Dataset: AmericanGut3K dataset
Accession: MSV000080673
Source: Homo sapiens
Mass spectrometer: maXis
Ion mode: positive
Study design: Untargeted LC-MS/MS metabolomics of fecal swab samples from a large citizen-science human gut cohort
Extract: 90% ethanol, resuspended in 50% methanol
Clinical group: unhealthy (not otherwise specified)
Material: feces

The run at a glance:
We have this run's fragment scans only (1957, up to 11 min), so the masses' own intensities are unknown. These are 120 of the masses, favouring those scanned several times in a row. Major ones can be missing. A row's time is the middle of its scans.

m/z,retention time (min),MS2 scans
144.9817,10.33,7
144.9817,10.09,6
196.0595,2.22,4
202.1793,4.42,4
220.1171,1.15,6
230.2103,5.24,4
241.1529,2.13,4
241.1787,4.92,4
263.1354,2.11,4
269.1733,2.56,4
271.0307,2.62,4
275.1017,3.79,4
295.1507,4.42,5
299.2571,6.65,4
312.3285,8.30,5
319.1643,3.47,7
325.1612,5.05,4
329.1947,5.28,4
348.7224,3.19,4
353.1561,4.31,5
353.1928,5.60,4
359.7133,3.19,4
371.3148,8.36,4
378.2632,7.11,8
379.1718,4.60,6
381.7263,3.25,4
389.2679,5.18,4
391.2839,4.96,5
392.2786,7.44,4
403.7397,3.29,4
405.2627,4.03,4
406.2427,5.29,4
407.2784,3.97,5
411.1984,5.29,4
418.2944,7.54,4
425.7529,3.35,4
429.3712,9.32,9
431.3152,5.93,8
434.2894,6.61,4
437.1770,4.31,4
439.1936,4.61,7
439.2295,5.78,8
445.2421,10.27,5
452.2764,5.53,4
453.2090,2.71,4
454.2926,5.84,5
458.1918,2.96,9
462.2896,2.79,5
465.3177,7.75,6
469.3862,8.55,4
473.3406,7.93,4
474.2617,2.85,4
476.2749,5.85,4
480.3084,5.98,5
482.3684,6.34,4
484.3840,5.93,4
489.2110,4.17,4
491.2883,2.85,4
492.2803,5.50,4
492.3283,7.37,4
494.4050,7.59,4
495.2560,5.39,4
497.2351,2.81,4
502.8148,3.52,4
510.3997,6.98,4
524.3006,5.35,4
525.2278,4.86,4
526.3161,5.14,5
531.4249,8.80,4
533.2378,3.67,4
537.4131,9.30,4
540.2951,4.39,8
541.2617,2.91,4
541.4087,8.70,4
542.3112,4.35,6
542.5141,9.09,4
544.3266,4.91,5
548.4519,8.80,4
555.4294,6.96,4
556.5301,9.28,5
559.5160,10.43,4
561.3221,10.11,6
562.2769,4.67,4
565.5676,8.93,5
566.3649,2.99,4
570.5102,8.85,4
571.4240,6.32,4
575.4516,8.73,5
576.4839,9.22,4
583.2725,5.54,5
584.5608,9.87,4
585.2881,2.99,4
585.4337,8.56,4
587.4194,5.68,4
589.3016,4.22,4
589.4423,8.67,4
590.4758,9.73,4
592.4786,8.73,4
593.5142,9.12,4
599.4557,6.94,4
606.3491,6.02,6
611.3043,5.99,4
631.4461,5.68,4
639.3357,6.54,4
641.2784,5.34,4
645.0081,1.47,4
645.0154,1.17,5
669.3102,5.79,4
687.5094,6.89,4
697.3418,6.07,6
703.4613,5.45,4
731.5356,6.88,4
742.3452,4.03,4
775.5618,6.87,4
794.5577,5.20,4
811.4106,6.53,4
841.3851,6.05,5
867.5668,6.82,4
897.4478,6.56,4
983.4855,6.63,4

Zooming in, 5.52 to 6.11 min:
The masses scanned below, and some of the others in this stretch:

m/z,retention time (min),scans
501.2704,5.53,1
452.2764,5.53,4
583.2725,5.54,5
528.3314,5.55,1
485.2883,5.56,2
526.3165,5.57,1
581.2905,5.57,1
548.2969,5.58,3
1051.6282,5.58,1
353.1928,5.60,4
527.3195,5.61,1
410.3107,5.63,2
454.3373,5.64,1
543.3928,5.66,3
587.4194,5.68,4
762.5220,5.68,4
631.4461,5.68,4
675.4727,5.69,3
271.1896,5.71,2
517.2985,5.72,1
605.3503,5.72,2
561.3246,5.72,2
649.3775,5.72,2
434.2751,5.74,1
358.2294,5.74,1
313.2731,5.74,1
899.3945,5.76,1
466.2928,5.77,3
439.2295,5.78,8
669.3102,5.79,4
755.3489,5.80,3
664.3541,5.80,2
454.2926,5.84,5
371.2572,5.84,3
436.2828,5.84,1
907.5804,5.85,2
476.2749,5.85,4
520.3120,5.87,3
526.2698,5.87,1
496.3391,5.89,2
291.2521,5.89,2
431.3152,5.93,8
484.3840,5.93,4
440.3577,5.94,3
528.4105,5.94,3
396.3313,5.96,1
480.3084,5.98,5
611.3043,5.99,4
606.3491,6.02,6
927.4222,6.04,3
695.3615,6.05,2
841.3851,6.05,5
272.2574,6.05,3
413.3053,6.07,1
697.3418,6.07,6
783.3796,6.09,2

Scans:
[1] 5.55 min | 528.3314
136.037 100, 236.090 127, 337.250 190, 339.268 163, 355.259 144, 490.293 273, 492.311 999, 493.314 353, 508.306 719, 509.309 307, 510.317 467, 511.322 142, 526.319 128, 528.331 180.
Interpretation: Likely formula C31H45NO6 ([M+H]+, ion C31H46NO6+). Confidence 0.96. Likely class: Steroids and steroid derivatives.
Candidates for C31H45NO6 [M+H]+, with the chance of each: 12% CC(CCC(=O)Nc1ccc(O)c(C(=O)O)c1)C1CCC2C3CCC4CC(O)CCC4(C)C3CC(O)C12C (in silico); 7% CC(CCC(=O)Nc1ccc(O)c(C(=O)O)c1)C1CCC2C3C(O)CC4CC(O)CCC4(C)C3CCC12C; 81% none of these
Assigned peaks: 528.331 C31H46NO6+ (precursor); 510.317 C31H44NO5+ (H2O lost); 492.311 C31H42NO4+ (2 H2O lost); 355.259 C24H35O2+; 339.268 C24H35O+; 337.250 C24H33O+; 236.090 C12H14NO4+; 136.037 C7H6NO2+

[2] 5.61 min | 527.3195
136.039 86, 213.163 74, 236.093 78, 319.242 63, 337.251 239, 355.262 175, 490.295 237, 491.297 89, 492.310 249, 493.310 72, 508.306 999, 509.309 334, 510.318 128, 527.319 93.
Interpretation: Candidate ion formulas, none certain: C29H43N4O5+ 0.12. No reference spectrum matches.

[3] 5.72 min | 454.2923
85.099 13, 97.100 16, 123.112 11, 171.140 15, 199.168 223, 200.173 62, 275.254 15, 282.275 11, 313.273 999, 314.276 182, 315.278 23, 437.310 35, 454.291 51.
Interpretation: Lipid: LPE 16:0 (C21H44NO7P, [M+H]+). The spectrum gives chain length, not branching or attachment site.
Assigned peaks: 454.291 C21H45NO7P+ (precursor); 313.273 C19H37O3+; 199.168 C12H23O2+

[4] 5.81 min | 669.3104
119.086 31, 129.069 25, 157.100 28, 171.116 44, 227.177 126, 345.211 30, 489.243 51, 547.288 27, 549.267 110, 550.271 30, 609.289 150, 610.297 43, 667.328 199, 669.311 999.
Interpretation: Tentative composition C31H50NaO14+. Confidence 0.71.
Assigned peaks: 669.311 C31H50NaO14+ (precursor); 489.243 C25H38NaO8+; 171.116 C13H15+; 157.100 C12H13+; 129.069 C10H9+; 119.086 C9H11+

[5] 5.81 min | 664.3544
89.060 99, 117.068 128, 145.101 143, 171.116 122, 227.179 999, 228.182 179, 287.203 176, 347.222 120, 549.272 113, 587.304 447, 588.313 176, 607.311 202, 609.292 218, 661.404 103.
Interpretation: Tentative composition C31H54NO14+. This ion alone may not settle the call. Confidence 0.73.
Assigned peaks: 587.304 C29H47O12+ (C2H7NO2 lost); 347.222 C21H31O4+; 227.179 C17H23+; 171.116 C13H15+; 145.101 C11H13+; 89.060 C4H9O2+

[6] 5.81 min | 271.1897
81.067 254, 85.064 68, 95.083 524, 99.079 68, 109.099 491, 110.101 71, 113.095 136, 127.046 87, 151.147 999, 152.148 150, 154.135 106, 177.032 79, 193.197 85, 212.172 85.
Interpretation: Ion formula C15H27O4+; adduct and structure open. A better scan would help confirm this. Much of the strong signal is not assigned to this ion.

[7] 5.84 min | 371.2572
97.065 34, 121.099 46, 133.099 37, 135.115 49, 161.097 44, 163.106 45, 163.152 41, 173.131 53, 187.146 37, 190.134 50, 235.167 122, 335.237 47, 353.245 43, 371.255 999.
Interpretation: Ion formula C24H35O3+; adduct and structure open.

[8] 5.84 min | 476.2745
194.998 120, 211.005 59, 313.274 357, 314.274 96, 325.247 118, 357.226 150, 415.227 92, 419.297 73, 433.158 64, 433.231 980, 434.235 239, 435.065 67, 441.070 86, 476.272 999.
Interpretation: Appears at about the same time as scan 3, and the two masses fit one molecule, C21H44NO7P, as [M+H]+ there and [M+Na]+ here. Tentatively the lipid LPE 16:0 (C21H44NO7P, [M+Na]+). Confidence 0.52.
Assigned peaks: 476.272 C21H44NNaO7P+ (precursor); 433.231 C19H39NaO7P+ (C2H5N lost); 325.247 C16H38O4P+; 313.274 C19H37O3+

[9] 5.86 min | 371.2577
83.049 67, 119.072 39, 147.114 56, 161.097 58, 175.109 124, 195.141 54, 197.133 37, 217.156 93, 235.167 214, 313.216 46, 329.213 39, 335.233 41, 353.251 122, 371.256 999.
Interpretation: Ion formula C24H35O3+; adduct and structure open.

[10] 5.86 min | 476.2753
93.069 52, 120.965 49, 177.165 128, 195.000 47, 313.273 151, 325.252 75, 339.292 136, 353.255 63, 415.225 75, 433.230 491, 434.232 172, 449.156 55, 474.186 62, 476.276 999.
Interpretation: Elutes with scan 3, and the two masses fit one molecule, C21H44NO7P, as [M+H]+ there and [M+Na]+ here. Tentatively the lipid LPE 16:0 (C21H44NO7P, [M+Na]+). Confidence 0.58.
Assigned peaks: 476.276 C21H44NNaO7P+ (precursor); 433.230 C19H39NaO7P+ (C2H5N lost); 313.273 C19H37O3+; 93.069 C7H9+

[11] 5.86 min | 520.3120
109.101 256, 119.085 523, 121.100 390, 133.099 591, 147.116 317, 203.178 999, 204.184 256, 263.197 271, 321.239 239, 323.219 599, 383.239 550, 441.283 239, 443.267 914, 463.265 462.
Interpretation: Tentative composition C25H46NO10+. A better scan would help confirm this. Confidence 0.79.
Assigned peaks: 441.283 C24H41O7+ (CH5NO3 lost); 383.239 C21H35O6+; 323.219 C19H31O4+; 321.239 C20H33O3+; 263.197 C17H27O2+; 203.178 C15H23+; 147.116 C11H15+; 133.099 C10H13+; 121.100 C9H13+; 119.085 C9H11+; 109.101 C8H13+

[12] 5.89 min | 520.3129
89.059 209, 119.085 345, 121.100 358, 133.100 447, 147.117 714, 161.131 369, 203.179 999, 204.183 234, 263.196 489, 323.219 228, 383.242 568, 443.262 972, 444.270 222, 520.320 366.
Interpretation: Tentative composition C25H46NO10+. A better scan would help confirm this. Confidence 0.79.
Assigned peaks: 443.262 C23H39O8+ (C2H7NO2 lost); 383.242 C21H35O6+; 323.219 C19H31O4+; 203.179 C15H23+; 161.131 C12H17+; 147.117 C11H15+; 133.100 C10H13+; 121.100 C9H13+; 119.085 C9H11+; 89.059 C4H9O2+

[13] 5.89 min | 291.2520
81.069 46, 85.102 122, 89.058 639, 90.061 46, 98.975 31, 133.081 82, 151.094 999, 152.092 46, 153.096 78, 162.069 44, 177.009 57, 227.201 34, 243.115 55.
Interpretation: Ion formula C16H35O4+; adduct and structure open. A better scan would help confirm this. Much of the strong signal is not assigned to this ion.

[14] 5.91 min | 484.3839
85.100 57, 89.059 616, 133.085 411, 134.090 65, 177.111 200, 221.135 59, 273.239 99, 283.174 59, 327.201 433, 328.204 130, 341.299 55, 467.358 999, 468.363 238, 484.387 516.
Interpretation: Neutral losses: NH3 to 467.358. Fragments with one fitting formula: 89.059 C4H9O2+, 85.100 C6H13+. Commonly read as 89.059 (polyethylene glycol unit), though other structures fit. Candidate ion formulas, none certain: C23H55N3O5P+ 0.29. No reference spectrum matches.

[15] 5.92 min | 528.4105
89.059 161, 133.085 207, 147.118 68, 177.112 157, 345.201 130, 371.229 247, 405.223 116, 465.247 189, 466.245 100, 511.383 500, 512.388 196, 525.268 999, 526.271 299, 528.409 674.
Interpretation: Likely formula C26H54O9 ([M+NH4]+, ion C26H58NO9+).

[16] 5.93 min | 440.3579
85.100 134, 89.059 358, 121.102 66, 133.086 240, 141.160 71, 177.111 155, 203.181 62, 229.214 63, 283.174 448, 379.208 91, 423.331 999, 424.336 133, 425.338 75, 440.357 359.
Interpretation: [M+NH4]+ of C22H46O7; a weak lead is CCCCCCCCCCOCCOCCOCCOCCOCCOCCO or something close to it. Confidence 0.61. Likely class: Organooxygen compounds.
Assigned peaks: 440.357 C22H50NO7+ (precursor); 423.331 C22H47O7+ (NH3 lost); 283.174 C12H27O7+; 229.214 C14H29O2+; 177.111 C8H17O4+; 133.086 C6H13O3+; 89.059 C4H9O2+; 85.100 C6H13+

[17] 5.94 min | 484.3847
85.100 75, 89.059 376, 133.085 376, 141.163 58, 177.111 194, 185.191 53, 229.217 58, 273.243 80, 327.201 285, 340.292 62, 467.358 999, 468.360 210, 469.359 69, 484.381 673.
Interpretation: [M+NH4]+ of C24H50O8; a weak lead is CCCCCCCCCCOCCOCCOCCOCCOCCOCCOCCO or something close to it. Confidence 0.58. Likely class: Organooxygen compounds.
Assigned peaks: 484.381 C24H54NO8+ (precursor); 467.358 C24H51O8+ (NH3 lost); 327.201 C14H31O8+; 177.111 C8H17O4+; 141.163 C10H21+; 133.085 C6H13O3+; 89.059 C4H9O2+; 85.100 C6H13+

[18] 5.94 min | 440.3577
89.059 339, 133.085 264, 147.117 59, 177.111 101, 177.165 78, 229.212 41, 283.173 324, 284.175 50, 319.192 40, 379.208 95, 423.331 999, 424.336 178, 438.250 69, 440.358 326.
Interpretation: [M+NH4]+ of C22H46O7; a weak lead is CCCCCCCCCCOCCOCCOCCOCCOCCOCCO or something close to it. Confidence 0.61.
Assigned peaks: 440.358 C22H50NO7+ (precursor); 423.331 C22H47O7+ (NH3 lost); 283.173 C12H27O7+; 177.111 C8H17O4+; 147.117 C11H15+; 133.085 C6H13O3+; 89.059 C4H9O2+

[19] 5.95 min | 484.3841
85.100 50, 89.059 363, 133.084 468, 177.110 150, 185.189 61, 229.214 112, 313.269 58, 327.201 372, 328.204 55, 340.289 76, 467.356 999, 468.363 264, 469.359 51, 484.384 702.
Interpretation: [M+NH4]+ of C24H50O8; a weak lead is CCCCCCCCCCOCCOCCOCCOCCOCCOCCOCCO or something close to it. Confidence 0.57.
Assigned peaks: 484.384 C24H54NO8+ (precursor); 467.356 C24H51O8+ (NH3 lost); 327.201 C14H31O8+; 229.214 C14H29O2+; 185.189 C12H25O+; 177.110 C8H17O4+; 89.059 C4H9O2+; 85.100 C6H13+

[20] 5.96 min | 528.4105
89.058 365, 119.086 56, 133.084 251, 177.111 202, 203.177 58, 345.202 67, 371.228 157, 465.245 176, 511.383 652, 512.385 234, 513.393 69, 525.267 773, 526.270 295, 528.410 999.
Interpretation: Likely formula C26H54O9 ([M+NH4]+, ion C26H58NO9+).

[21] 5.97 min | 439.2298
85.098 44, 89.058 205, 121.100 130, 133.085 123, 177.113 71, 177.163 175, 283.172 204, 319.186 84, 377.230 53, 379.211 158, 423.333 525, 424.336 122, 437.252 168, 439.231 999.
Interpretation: Likely formula C21H36O8 ([M+Na]+, ion C21H36NaO8+). Confidence 0.81.
Assigned peaks: 439.231 C21H36NaO8+ (precursor); 379.211 C21H31O6+; 377.230 C20H34NaO5+ (CH2O3 lost); 283.172 C12H27O7+; 177.163 C13H21+; 177.113 C8H17O4+; 133.085 C6H13O3+; 121.100 C9H13+; 89.058 C4H9O2+

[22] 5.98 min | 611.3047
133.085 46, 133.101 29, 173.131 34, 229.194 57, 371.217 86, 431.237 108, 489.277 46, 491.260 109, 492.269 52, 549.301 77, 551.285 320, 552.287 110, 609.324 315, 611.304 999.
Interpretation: Tentative composition C29H48NaO12+. A better scan would help confirm this. Confidence 0.87.
Assigned peaks: 611.304 C29H48NaO12+ (precursor); 551.285 C29H43O10+; 549.301 C28H46NaO9+ (CH2O3 lost); 489.277 C26H42NaO7+; 431.237 C23H36NaO6+; 371.217 C21H32NaO4+; 229.194 C17H25+; 173.131 C13H17+; 133.101 C10H13+; 133.085 C6H13O3+

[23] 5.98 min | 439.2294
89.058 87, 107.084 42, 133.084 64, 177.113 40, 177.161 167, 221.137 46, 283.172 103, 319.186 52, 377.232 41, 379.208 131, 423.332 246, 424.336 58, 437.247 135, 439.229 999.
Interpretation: Likely formula C21H36O8 ([M+Na]+, ion C21H36NaO8+). Confidence 0.80.
Assigned peaks: 439.229 C21H36NaO8+ (precursor); 379.208 C19H32NaO6+ (C2H4O2 lost); 319.186 C17H28NaO4+; 283.172 C12H27O7+; 221.137 C10H21O5+; 107.084 C8H11+; 89.058 C4H9O2+

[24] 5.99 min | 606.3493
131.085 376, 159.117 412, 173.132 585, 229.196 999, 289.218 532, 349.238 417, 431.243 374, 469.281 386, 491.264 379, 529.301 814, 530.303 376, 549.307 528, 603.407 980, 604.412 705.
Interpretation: Tentative composition C29H52NO12+. A better scan would help confirm this. Confidence 0.75.
Assigned peaks: 529.301 C27H45O10+ (C2H7NO2 lost); 491.264 C27H39O8+; 431.243 C18H39O11+; 349.238 C21H33O4+; 173.132 C13H17+; 159.117 C12H15+; 131.085 C10H11+

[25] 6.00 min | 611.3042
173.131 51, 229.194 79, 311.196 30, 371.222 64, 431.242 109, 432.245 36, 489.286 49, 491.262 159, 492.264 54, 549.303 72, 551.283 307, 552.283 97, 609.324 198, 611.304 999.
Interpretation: Likely formula C29H48O12 ([M+Na]+, ion C29H48NaO12+). A better scan would help confirm this. Confidence 0.78.
Assigned peaks: 611.304 C29H48NaO12+ (precursor); 549.303 C28H46NaO9+ (CH2O3 lost); 311.196 C19H28NaO2+; 229.194 C17H25+; 173.131 C13H17+

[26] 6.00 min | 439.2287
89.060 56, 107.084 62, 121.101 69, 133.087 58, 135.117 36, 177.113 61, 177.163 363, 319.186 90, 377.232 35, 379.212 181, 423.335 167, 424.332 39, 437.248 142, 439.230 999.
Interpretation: Tentative composition C21H36NaO8+. A better scan would help confirm this. Confidence 0.80.
Assigned peaks: 439.230 C21H36NaO8+ (precursor); 379.212 C21H31O6+; 177.163 C13H21+; 135.117 C10H15+; 121.101 C9H13+; 89.060 C4H9O2+

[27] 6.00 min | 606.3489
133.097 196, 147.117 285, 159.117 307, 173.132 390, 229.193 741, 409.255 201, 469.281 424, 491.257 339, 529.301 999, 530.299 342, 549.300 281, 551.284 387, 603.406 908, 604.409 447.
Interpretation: Elutes with scan 25, and the two masses fit one molecule, C29H48O12, as [M+Na]+ there and [M+NH4]+ here. So this ion is probably C29H52NO12+.
Assigned peaks: 529.301 C27H45O10+ (C2H7NO2 lost); 491.257 C27H39O8+; 409.255 C23H37O6+; 229.193 C17H25+; 173.132 C13H17+; 147.117 C11H15+

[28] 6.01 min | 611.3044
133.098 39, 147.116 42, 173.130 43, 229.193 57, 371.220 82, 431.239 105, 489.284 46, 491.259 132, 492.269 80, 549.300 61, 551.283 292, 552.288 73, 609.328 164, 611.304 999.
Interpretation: Tentative composition C29H48NaO12+. A better scan would help confirm this. Confidence 0.78.
Assigned peaks: 611.304 C29H48NaO12+ (precursor); 549.300 C28H46NaO9+ (CH2O3 lost); 431.239 C23H36NaO6+; 371.220 C21H32NaO4+; 147.116 C11H15+

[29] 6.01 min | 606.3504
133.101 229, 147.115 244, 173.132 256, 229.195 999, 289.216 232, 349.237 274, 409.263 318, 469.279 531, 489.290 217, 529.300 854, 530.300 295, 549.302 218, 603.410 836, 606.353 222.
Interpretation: Appears at about the same time as scan 25, and the two masses fit one molecule, C29H48O12, as [M+Na]+ there and [M+NH4]+ here. The ion is then C29H52NO12+.
Assigned peaks: 529.300 C27H45O10+ (C2H7NO2 lost); 489.290 C21H45O12+; 469.279 C25H41O8+; 349.237 C21H33O4+; 289.216 C19H29O2+; 229.195 C17H25+; 173.132 C13H17+; 147.115 C11H15+; 133.101 C10H13+

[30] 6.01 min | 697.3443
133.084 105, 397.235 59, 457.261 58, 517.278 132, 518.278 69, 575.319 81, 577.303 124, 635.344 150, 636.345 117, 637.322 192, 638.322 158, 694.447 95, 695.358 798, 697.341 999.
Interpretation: Tentative composition C33H54NaO14+. A better scan would help confirm this.

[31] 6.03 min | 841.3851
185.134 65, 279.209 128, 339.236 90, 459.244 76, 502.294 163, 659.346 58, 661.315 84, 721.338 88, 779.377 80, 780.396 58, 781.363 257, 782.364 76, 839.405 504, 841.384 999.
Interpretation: Tentative composition C41H54N8NaO10+. A better scan would help confirm this. Confidence 0.76.
Assigned peaks: 841.384 C41H54N8NaO10+ (precursor); 779.377 C40H52N8NaO7+ (CH2O3 lost); 279.209 C21H27+

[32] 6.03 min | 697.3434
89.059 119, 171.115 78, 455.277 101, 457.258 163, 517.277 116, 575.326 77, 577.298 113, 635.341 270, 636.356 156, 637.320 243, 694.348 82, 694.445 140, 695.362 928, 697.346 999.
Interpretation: Neutral losses: C2H4O2 to 637.320, C6H12O6 to 517.277. Fragments with one fitting formula: 89.059 C4H9O2+. Formula: undetermined. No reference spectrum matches.

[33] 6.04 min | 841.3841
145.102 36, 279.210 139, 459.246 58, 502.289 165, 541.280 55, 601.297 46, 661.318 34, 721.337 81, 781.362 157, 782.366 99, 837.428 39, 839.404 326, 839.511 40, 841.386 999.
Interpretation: Tentative composition C41H54N8NaO10+. A better scan would help confirm this. Confidence 0.76.
Assigned peaks: 841.386 C41H54N8NaO10+ (precursor); 661.318 C35H42N8NaO4+; 279.210 C21H27+

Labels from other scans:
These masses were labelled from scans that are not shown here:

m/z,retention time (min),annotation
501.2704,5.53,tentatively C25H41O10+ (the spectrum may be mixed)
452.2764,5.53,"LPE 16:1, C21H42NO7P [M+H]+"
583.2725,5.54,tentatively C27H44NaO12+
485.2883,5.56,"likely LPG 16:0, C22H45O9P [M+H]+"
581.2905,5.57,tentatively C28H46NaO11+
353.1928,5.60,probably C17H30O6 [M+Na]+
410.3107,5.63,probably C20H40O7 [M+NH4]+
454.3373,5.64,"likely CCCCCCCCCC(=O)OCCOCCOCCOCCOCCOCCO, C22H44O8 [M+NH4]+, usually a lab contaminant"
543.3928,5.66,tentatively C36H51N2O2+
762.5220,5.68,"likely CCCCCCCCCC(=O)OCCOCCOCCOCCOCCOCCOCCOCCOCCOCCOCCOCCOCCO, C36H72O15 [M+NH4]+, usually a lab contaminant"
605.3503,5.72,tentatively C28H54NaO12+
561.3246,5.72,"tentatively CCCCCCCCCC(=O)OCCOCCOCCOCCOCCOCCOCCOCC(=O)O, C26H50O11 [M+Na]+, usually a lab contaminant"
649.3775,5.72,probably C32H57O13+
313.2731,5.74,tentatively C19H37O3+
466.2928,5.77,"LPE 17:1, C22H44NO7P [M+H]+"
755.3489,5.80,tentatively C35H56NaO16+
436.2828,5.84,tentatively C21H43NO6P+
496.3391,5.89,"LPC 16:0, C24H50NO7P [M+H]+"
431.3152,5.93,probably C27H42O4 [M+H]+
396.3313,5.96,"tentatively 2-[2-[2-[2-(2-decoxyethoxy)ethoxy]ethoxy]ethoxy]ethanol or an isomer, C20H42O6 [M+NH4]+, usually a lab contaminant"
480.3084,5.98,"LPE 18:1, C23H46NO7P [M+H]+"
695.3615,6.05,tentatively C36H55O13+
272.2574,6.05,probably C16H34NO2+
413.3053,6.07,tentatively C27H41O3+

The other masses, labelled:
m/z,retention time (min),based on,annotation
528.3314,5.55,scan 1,probably C31H45NO6 [M+H]+
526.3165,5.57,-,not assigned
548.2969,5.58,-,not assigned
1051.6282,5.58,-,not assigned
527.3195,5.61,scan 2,not assigned
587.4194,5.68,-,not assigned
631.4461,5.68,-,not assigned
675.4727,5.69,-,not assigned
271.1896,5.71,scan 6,probably C15H27O4+ (the spectrum may be mixed)
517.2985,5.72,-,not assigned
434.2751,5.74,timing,probably [M+NH4]+ of the molecule that gives 439.2295 (C21H36O8)
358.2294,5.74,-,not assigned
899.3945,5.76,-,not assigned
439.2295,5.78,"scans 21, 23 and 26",probably C21H36O8 [M+Na]+
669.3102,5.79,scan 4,tentatively C31H50NaO14+
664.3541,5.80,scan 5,tentatively C31H54NO14+
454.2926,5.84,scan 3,"LPE 16:0, C21H44NO7P [M+H]+"
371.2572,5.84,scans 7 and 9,probably C24H35O3+
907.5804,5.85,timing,probably [2M+H]+ of the molecule that gives 454.2926 (LPE 16:0)
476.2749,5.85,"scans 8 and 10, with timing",probably [M+Na]+ of the molecule that gives 454.2926 (LPE 16:0)
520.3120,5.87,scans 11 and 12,tentatively C25H46NO10+
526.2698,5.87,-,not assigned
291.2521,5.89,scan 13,probably C16H35O4+ (the spectrum may be mixed)
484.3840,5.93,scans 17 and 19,"tentatively CCCCCCCCCCOCCOCCOCCOCCOCCOCCOCCO or an isomer, C24H50O8 [M+NH4]+, usually a lab contaminant"
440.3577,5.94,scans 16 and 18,"tentatively CCCCCCCCCCOCCOCCOCCOCCOCCOCCO or an isomer, C22H46O7 [M+NH4]+, usually a lab contaminant"
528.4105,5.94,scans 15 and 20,probably C26H54O9 [M+NH4]+
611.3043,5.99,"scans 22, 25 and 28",probably C29H48O12 [M+Na]+
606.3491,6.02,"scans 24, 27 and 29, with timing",probably [M+NH4]+ of the molecule that gives 611.3043 (C29H48O12)
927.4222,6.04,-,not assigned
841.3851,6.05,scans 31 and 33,tentatively C41H54N8NaO10+
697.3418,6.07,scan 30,tentatively C33H54NaO14+
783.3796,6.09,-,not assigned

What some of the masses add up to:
- At 5.78 min, 2 masses probably come from one molecule, C21H36O8: 439.2295 [M+Na]+ and 434.2751 [M+NH4]+.
- At 5.84 min, 3 masses probably come from one molecule, LPE 16:0 (C21H44NO7P): 454.2926 [M+H]+, 476.2749 [M+Na]+ and 907.5804 [2M+H]+.
- At 5.99 min, 2 masses probably come from one molecule, C29H48O12: 611.3043 [M+Na]+ and 606.3491 [M+NH4]+.